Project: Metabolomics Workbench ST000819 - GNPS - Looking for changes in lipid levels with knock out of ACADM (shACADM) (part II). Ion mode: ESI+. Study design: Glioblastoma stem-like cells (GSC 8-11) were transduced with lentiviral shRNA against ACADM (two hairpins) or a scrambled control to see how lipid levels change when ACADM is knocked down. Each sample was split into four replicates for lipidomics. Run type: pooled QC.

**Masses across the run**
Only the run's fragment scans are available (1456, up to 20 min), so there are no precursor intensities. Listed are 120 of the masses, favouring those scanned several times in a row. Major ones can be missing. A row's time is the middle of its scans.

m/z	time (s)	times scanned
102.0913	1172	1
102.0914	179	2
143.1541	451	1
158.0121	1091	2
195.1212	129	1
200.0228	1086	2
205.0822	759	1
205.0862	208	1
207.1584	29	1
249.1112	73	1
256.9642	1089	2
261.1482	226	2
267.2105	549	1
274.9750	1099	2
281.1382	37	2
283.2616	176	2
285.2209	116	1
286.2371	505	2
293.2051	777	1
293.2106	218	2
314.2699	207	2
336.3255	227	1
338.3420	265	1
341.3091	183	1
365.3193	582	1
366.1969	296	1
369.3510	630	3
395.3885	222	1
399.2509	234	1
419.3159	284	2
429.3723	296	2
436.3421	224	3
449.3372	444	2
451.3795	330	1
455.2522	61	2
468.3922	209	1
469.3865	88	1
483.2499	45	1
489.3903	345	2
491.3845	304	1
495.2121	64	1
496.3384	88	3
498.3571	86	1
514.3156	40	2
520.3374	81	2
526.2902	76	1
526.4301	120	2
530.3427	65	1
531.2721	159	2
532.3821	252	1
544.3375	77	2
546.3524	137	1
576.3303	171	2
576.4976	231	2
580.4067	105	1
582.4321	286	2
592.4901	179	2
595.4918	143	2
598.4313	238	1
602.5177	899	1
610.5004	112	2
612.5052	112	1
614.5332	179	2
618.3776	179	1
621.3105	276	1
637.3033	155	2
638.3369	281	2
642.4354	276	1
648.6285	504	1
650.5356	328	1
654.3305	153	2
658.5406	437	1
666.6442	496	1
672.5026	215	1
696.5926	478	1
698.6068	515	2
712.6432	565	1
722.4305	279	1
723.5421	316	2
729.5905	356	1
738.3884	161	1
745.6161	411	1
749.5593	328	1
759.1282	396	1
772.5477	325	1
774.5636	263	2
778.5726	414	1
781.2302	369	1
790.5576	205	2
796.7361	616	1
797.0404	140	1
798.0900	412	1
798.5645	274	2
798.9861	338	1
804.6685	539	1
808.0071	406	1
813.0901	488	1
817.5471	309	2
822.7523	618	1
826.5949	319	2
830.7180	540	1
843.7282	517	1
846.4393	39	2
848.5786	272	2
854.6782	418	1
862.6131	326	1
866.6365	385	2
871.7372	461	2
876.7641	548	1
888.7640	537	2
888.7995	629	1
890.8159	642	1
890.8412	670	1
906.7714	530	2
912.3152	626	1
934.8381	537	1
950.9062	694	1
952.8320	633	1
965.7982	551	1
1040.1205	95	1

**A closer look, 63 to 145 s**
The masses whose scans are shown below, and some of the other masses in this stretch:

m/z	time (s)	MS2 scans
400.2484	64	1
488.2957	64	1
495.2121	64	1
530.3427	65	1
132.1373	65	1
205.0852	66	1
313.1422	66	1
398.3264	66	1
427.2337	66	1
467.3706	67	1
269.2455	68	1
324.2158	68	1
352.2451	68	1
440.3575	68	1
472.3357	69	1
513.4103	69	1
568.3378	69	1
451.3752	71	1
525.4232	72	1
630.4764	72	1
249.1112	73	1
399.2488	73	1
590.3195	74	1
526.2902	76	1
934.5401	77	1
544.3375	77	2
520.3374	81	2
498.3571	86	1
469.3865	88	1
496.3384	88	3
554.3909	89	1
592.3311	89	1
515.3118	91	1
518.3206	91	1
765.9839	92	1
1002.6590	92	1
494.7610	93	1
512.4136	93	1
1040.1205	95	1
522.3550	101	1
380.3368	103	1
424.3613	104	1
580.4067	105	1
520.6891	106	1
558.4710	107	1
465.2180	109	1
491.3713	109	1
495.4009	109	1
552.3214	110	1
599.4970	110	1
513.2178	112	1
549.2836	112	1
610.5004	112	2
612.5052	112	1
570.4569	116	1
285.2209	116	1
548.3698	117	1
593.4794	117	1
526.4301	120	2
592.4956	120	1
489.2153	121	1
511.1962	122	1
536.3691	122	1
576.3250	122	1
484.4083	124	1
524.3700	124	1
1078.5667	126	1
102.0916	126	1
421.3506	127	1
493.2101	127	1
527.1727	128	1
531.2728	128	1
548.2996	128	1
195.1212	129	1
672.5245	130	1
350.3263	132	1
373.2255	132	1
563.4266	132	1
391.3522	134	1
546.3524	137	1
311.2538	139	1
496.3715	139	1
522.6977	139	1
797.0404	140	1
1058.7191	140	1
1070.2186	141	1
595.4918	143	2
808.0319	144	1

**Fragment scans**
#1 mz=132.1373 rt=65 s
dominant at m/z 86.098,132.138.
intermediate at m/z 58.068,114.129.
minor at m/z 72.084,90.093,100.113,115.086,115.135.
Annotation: Best ion formula, uncertain: C7H18NO+. This scan alone may not settle the call.

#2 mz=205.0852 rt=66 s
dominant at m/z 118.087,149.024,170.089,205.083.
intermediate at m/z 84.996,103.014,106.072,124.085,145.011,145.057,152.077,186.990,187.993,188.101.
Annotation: Best ion formula, uncertain: C12H13O3+.

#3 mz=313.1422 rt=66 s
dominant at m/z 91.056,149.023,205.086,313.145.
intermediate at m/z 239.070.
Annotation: Likely Benzyl butyl phthalate, CCCCOC(=O)c1ccccc1C(=O)OCc1ccccc1 or a close isomer (C19H20O4, [M+H]+). Estimated probability 0.81. Class: Benzene and substituted derivatives.
Peak formulas, by exact mass: 149.023 = C8H5O3+ loss of C11H16O; 205.086 = C12H13O3+ loss of C7H8O; 239.070 = C15H11O3+ loss of C4H10O; 313.145 = C19H21O4+ precursor
Chance of each structure for C19H20O4 [M+H]+: Benzyl butyl phthalate, CCCCOC(=O)c1ccccc1C(=O)OCc1ccccc1 45%; other 55%

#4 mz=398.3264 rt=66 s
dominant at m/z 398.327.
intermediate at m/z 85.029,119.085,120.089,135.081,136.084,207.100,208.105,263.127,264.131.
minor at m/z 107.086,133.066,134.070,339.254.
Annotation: Best ion formula, uncertain: C23H44NO4+.

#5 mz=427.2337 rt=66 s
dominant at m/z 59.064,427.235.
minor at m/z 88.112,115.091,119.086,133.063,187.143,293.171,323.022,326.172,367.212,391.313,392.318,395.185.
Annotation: Small ions: 119.086 C9H11+, 88.112 C5H14N+.

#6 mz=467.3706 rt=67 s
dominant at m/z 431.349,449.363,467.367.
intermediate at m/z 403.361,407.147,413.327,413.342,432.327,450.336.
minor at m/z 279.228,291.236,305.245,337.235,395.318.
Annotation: Losses from the precursor: H2O to 449.363, 2 H2O to 431.349, 3 H2O to 413.342.

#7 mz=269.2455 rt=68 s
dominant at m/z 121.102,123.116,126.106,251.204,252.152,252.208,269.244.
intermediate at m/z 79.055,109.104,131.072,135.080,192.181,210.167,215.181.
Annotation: Unknown.

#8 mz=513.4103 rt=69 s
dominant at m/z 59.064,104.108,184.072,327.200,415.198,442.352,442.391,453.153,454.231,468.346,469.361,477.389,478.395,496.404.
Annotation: Losses from the precursor: 2 H2O to 477.389. Small ions: 104.108 C5H14NO+. Commonly read as 104.108 (choline), though other structures fit.

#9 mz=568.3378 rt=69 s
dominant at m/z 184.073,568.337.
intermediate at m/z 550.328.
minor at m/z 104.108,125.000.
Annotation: Level 3: LPC 22:6 | C30H50NO7P | [M+H]+.
Peak formulas, by exact mass: 104.108 = C5H14NO+; 184.073 = C5H15NO4P+; 550.328 = C30H49NO6P+ loss of H2O; 568.337 = C30H51NO7P+ precursor

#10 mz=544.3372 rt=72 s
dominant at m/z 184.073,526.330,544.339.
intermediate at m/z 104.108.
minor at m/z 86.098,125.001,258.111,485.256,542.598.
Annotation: Level 3: LPC 20:4 | C28H50NO7P | [M+H]+.
Peak formulas, by exact mass: 125.001 = C2H6O4P+; 184.073 = C5H15NO4P+; 258.111 = C8H21NO6P+; 526.330 = C28H49NO6P+ loss of H2O; 544.339 = C28H51NO7P+ precursor

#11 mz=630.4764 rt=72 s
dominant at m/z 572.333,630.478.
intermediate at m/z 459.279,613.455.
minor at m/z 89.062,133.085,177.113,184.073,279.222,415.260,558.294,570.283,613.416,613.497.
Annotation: Ion C31H68NO11+, likely [M+NH4]+ of C31H64O11; structure open. Estimated probability 0.71. Class: Organooxygen compounds.
Peak formulas, by exact mass: 133.085 = C6H13O3+; 177.113 = C8H17O4+; 459.279 = C20H43O11+ loss of C11H25N; 613.455 = C31H65O11+ loss of NH3; 630.478 = C31H68NO11+ precursor
Chance of each structure for C31H64O11 [M+NH4]+: CCCCCCCCCCCOCCOCCOCCOCCOCCOCCOCCOCCOCCOCCO 48%; CCCCCC(CCCCC)OCCOCCOCCOCCOCCOCCOCCOCCOCCOCCO 3%; other 49%

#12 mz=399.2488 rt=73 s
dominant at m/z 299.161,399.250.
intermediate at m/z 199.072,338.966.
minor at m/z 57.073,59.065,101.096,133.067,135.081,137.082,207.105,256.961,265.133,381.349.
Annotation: [M+H]+ of C18H39O7P: Tri(butoxyethyl)phosphate, CCCCOCCOP(=O)(OCCOCCCC)OCCOCCCC, or an isomer much like it. Estimated probability 0.92. Class: Organic phosphoric acids and derivatives.
Peak formulas, by exact mass: 101.096 = C6H13O+; 135.081 = C9H11O+; 137.082 = C5H13O4+; 199.072 = C6H16O5P+; 299.161 = C12H28O6P+ loss of C6H12O; 399.250 = C18H40O7P+ precursor
Chance of each structure for C18H39O7P [M+H]+: Tri(butoxyethyl)phosphate, CCCCOCCOP(=O)(OCCOCCCC)OCCOCCCC 47%; other 53%

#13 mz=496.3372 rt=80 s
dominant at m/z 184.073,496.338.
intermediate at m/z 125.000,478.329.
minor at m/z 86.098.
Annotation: Composition C24H51NO7P+; not identified further. Estimated probability 0.99. Class: Glycerophospholipids.
Peak formulas, by exact mass: 125.000 = C2H6O4P+; 184.073 = C5H15NO4P+; 478.329 = C24H49NO6P+ loss of H2O; 496.338 = C24H51NO7P+ precursor

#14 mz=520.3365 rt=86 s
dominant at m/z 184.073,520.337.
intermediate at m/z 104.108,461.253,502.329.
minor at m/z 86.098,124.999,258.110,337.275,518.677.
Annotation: Level 3: LPC 18:2 | C26H50NO7P | [M+H]+.
Peak formulas, by exact mass: 104.108 = C5H14NO+; 124.999 = C2H6O4P+; 184.073 = C5H15NO4P+; 337.275 = C21H37O3+ loss of C5H14NO4P; 502.329 = C26H49NO6P+ loss of H2O; 520.337 = C26H51NO7P+ precursor

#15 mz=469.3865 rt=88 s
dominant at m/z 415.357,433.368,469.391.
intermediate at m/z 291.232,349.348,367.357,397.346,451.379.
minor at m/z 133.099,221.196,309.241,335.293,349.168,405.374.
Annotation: Ion C28H53O5+, likely [M+H]+ of C28H52O5; structure open. Estimated probability 0.86.
Peak formulas, by exact mass: 309.241 = C19H33O3+ loss of C9H20O2; 335.293 = C22H39O2+ loss of C6H14O3; 349.348 = C24H45O+ loss of C4H8O4; 367.357 = C24H47O2+ loss of C4H6O3; 397.346 = C28H45O+; 405.374 = C27H49O2+ loss of CH2O2 + H2O; 415.357 = C28H47O2+ loss of 3 H2O; 433.368 = C28H49O3+ loss of 2 H2O; 451.379 = C28H51O4+ loss of H2O; 469.391 = C28H53O5+ precursor

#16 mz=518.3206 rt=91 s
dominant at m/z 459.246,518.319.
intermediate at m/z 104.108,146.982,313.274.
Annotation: C24H50NO7P, seen as [M+Na]+: LPC 16:0. Branching and the place of the chain on the backbone are not determined. Compound class: lysophosphatidylcholine.
Peak formulas, by exact mass: 146.982 = C2H5NaO4P+; 313.274 = C19H37O3+; 459.246 = C21H41NaO7P+ loss of C3H9N; 518.319 = C24H50NNaO7P+ precursor

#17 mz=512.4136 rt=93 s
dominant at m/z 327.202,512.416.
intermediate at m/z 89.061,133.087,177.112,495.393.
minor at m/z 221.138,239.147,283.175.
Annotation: Ion C26H58NO8+, likely [M+NH4]+ of C26H54O8; structure open. Estimated probability 0.97.
Peak formulas, by exact mass: 133.087 = C6H13O3+; 177.112 = C8H17O4+; 283.175 = C12H27O7+; 327.202 = C14H31O8+ loss of C12H27N; 495.393 = C26H55O8+ loss of NH3; 512.416 = C26H58NO8+ precursor
Chance of each structure for C26H54O8 [M+NH4]+: Dodecylheptaglycol, CCCCCCCCCCCCOCCOCCOCCOCCOCCOCCOCCO 18%; CCCCCCCCCCC(C)OCCOCCOCCOCCOCCOCCOCCO (in silico) 7%; CCCCCCCC(CCCC)OCCOCCOCCOCCOCCOCCOCCO 6%; other 69%

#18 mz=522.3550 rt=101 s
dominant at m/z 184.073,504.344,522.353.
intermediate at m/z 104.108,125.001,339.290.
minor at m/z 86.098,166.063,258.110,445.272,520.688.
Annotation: [M+H]+ of LPC 18:1, C26H52NO7P (rule-based lipid annotation).
Peak formulas, by exact mass: 104.108 = C5H14NO+; 125.001 = C2H6O4P+; 166.063 = C5H13NO3P+; 184.073 = C5H15NO4P+; 258.110 = C8H21NO6P+; 339.290 = C21H39O3+ loss of C5H14NO4P; 445.272 = C23H42O6P+; 504.344 = C26H51NO6P+ loss of H2O; 522.353 = C26H53NO7P+ precursor

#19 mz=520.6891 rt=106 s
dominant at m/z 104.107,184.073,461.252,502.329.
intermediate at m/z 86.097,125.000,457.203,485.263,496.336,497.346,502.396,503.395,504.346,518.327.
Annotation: Small ions: 104.107 C5H14NO+, 86.097 C5H12N+. Commonly read as 104.107 (choline), though other structures fit.

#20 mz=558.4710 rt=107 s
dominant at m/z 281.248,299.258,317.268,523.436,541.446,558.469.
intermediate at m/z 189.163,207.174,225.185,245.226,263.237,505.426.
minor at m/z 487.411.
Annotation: Best ion formula, uncertain: C32H64NO6+. Estimated probability 0.89.
Peak formulas, by exact mass: 189.163 = C14H21+; 207.174 = C14H23O+; 225.185 = C14H25O2+; 245.226 = C18H29+; 263.237 = C18H31O+; 281.248 = C18H33O2+; 299.258 = C18H35O3+; 317.268 = C18H37O4+; 505.426 = C32H57O4+ loss of 2 H2O + NH3; 523.436 = C32H59O5+ loss of H2O + NH3; 541.446 = C32H61O6+ loss of NH3; 558.469 = C32H64NO6+ precursor

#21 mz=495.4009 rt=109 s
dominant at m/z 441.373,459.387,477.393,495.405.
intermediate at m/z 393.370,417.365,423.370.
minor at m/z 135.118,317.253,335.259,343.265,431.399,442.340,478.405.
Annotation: Losses from the precursor: H2O to 477.393, 3 H2O to 441.373.

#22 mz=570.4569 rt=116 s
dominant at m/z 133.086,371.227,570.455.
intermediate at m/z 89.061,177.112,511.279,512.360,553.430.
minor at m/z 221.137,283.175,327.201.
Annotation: Ion C29H64NO9+, likely [M+NH4]+ of C29H60O9; structure open. Estimated probability 0.96. Class: Organooxygen compounds.
Peak formulas, by exact mass: 133.086 = C6H13O3+; 177.112 = C8H17O4+; 221.137 = C10H21O5+; 283.175 = C12H27O7+; 327.201 = C14H31O8+; 371.227 = C16H35O9+ loss of C13H29N; 553.430 = C29H61O9+ loss of NH3; 570.455 = C29H64NO9+ precursor
Chance of each structure for C29H60O9 [M+NH4]+: CCCCCCCCCCCC(C)OCCOCCOCCOCCOCCOCCOCCOCCO 23%; CCCCCCCCCCCCCOCCOCCOCCOCCOCCOCCOCCOCCO 6%; CCCCCCC(CCCCCC)OCCOCCOCCOCCOCCOCCOCCOCCO (in silico) 3%; other 68%

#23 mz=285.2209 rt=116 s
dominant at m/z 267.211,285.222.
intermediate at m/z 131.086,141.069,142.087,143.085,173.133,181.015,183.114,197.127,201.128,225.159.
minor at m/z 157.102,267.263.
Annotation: Composition C20H29O+; not identified further. Estimated probability 0.98.
Peak formulas, by exact mass: 131.086 = C10H11+ loss of C10H18O; 141.069 = C11H9+ loss of C9H20O; 143.085 = C11H11+ loss of C9H18O; 157.102 = C12H13+ loss of C8H16O; 173.133 = C13H17+ loss of C7H12O; 201.128 = C14H17O+ loss of C6H12; 267.211 = C20H27+ loss of H2O; 285.222 = C20H29O+ precursor

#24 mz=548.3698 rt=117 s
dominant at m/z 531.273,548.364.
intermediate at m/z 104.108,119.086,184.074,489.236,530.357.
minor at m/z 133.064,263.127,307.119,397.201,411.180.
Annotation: lysophosphatidylcholine; LPC 20:2; C28H54NO7P; [M+H]+. Double-bond position and branching are not determined.
Peak formulas, by exact mass: 104.108 = C5H14NO+; 119.086 = C9H11+; 133.064 = C9H9O+; 184.074 = C5H15NO4P+; 263.127 = C15H19O4+

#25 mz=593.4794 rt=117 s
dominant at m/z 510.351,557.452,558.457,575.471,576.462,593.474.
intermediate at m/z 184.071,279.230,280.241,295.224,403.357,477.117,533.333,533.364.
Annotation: Best ion formula, uncertain: C36H65O6+. This scan alone may not settle the call.

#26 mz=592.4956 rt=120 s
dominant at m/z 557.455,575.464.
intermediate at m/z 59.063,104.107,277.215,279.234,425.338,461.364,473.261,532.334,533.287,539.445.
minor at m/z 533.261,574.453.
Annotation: Ion C36H66NO5+, likely [M+NH4]+ of C36H62O5; structure open. Estimated probability 0.86.
Peak formulas, by exact mass: 277.215 = C18H29O2+; 279.234 = C18H31O2+; 461.364 = C29H49O4+ loss of C7H17NO; 539.445 = C36H59O3+ loss of 2 H2O + NH3; 557.455 = C36H61O4+ loss of H2O + NH3; 575.464 = C36H63O5+ loss of NH3

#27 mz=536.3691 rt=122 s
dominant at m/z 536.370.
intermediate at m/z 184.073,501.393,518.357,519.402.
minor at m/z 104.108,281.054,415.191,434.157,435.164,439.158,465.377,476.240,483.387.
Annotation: Level 3: LPC 19:1 | C27H54NO7P | [M+H]+. The chain is known only by its carbons and double bonds.
Peak formulas, by exact mass: 104.108 = C5H14NO+; 184.073 = C5H15NO4P+; 536.370 = C27H55NO7P+ precursor

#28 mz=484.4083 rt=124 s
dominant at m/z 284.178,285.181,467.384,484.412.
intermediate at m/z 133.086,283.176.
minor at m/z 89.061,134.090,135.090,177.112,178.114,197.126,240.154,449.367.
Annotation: Losses from the precursor: NH3 to 467.384. Small ions: 133.086 C6H13O3+, 89.061 C4H9O2+. Commonly read as 133.086 (polyethylene glycol unit), 89.061 (polyethylene glycol unit), though other structures fit.

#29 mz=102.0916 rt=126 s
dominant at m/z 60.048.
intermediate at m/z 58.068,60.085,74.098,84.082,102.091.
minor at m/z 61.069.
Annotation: Best ion formula, uncertain: C5H12NO+.

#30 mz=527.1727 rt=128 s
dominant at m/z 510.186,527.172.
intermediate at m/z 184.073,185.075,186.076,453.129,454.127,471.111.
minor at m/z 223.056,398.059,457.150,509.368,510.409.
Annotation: Best ion formula, uncertain: C23H38KO7P2+. This ion alone may not settle the call.

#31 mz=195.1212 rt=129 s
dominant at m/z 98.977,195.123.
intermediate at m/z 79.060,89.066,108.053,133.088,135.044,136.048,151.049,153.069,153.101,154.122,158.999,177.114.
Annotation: Losses from the precursor: C3H9N to 136.048.

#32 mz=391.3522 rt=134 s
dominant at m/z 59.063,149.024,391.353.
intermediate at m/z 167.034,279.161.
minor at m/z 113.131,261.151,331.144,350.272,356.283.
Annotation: Composition C21H47N2O4+; not identified further. This ion alone may not settle the call.

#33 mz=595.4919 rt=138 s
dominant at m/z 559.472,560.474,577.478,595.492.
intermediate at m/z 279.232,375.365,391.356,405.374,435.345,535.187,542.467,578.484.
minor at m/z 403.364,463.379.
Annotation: Best ion formula, uncertain: C36H67O6+. This scan alone may not settle the call.

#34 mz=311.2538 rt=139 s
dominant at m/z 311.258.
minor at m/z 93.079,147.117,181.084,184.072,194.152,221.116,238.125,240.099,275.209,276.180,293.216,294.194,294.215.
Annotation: Unassigned.

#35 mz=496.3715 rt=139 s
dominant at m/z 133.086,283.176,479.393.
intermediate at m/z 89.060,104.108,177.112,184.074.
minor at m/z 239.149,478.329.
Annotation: Best ion formula, uncertain: C25H55NO6P+.

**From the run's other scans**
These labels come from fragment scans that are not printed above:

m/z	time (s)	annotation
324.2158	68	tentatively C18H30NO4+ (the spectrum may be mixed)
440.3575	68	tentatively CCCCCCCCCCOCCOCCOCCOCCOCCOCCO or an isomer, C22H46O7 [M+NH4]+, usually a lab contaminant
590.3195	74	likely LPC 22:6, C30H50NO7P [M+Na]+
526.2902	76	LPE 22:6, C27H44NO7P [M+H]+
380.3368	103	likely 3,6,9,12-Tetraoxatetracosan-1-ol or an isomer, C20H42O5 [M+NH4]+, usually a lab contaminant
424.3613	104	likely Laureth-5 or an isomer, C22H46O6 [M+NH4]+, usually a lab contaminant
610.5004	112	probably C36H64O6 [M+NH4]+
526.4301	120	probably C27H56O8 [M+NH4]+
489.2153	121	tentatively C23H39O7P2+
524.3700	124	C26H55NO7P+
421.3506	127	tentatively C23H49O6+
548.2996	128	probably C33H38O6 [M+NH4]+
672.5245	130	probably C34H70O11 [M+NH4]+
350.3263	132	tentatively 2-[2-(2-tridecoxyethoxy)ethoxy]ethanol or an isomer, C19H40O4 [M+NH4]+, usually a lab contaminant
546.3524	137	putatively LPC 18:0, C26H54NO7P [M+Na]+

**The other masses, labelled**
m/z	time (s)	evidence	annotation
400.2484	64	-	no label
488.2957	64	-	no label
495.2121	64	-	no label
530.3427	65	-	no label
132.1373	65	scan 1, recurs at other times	tentatively C7H18NO+ (perhaps background, or a peak's tail)
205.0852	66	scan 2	tentatively C12H13O3+
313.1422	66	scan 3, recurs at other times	likely Benzyl butyl phthalate or an isomer, C19H20O4 [M+H]+, usually a lab contaminant (perhaps background, or a peak's tail)
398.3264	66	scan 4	tentatively C23H44NO4+
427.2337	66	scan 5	no label
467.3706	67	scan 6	no label
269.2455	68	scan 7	no label
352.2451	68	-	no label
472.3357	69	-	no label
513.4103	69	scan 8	no label
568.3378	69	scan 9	LPC 22:6, C30H50NO7P [M+H]+
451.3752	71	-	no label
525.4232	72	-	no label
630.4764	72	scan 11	probably C31H64O11 [M+NH4]+
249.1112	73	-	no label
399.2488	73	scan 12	Tri(butoxyethyl)phosphate or an isomer, C18H39O7P [M+H]+, usually a lab contaminant
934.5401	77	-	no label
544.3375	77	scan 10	LPC 20:4, C28H50NO7P [M+H]+
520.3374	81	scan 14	LPC 18:2, C26H50NO7P [M+H]+
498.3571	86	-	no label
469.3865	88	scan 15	probably C28H52O5 [M+H]+
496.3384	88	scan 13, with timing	probably [M+H]+ of the molecule that gives 518.3206 (putatively LPC 16:0)
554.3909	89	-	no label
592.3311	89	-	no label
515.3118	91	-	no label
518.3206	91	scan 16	putatively LPC 16:0, C24H50NO7P [M+Na]+
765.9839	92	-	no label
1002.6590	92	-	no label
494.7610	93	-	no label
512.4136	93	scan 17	probably C26H54O8 [M+NH4]+, in a PEG-type series, so probably a contaminant
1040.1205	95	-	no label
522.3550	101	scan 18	LPC 18:1, C26H52NO7P [M+H]+
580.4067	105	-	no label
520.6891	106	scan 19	no label
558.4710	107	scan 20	tentatively C32H64NO6+
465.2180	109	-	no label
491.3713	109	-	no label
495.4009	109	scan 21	no label
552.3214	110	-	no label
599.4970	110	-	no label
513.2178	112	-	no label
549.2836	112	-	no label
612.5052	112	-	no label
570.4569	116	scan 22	probably C29H60O9 [M+NH4]+
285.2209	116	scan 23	C20H29O+
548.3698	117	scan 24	LPC 20:2, C28H54NO7P [M+H]+
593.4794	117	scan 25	tentatively C36H65O6+
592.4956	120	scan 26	probably C36H62O5 [M+NH4]+
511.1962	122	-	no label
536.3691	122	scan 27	LPC 19:1, C27H54NO7P [M+H]+
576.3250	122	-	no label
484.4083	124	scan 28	no label
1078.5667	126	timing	probably [2M+NH4]+ of the molecule that gives 548.2996 (C33H38O6)
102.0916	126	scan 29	tentatively C5H12NO+
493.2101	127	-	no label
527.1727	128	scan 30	tentatively C23H38KO7P2+
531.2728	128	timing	probably [M+H]+ of the molecule that gives 548.2996 (C33H38O6)
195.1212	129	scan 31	no label
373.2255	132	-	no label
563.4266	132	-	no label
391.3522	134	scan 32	probably C21H47N2O4+
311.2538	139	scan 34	no label
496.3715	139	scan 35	tentatively C25H55NO6P+
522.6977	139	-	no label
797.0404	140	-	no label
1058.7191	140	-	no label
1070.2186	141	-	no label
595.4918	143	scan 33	tentatively C36H67O6+
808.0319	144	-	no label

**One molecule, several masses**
- At 91 s, 2 masses probably come from one molecule, putatively LPC 16:0 (C24H50NO7P): 518.3206 [M+Na]+ and 496.3384 [M+H]+.
- At 128 s, 3 masses probably come from one molecule, C33H38O6: 548.2996 [M+NH4]+, 531.2728 [M+H]+ and 1078.5667 [2M+NH4]+.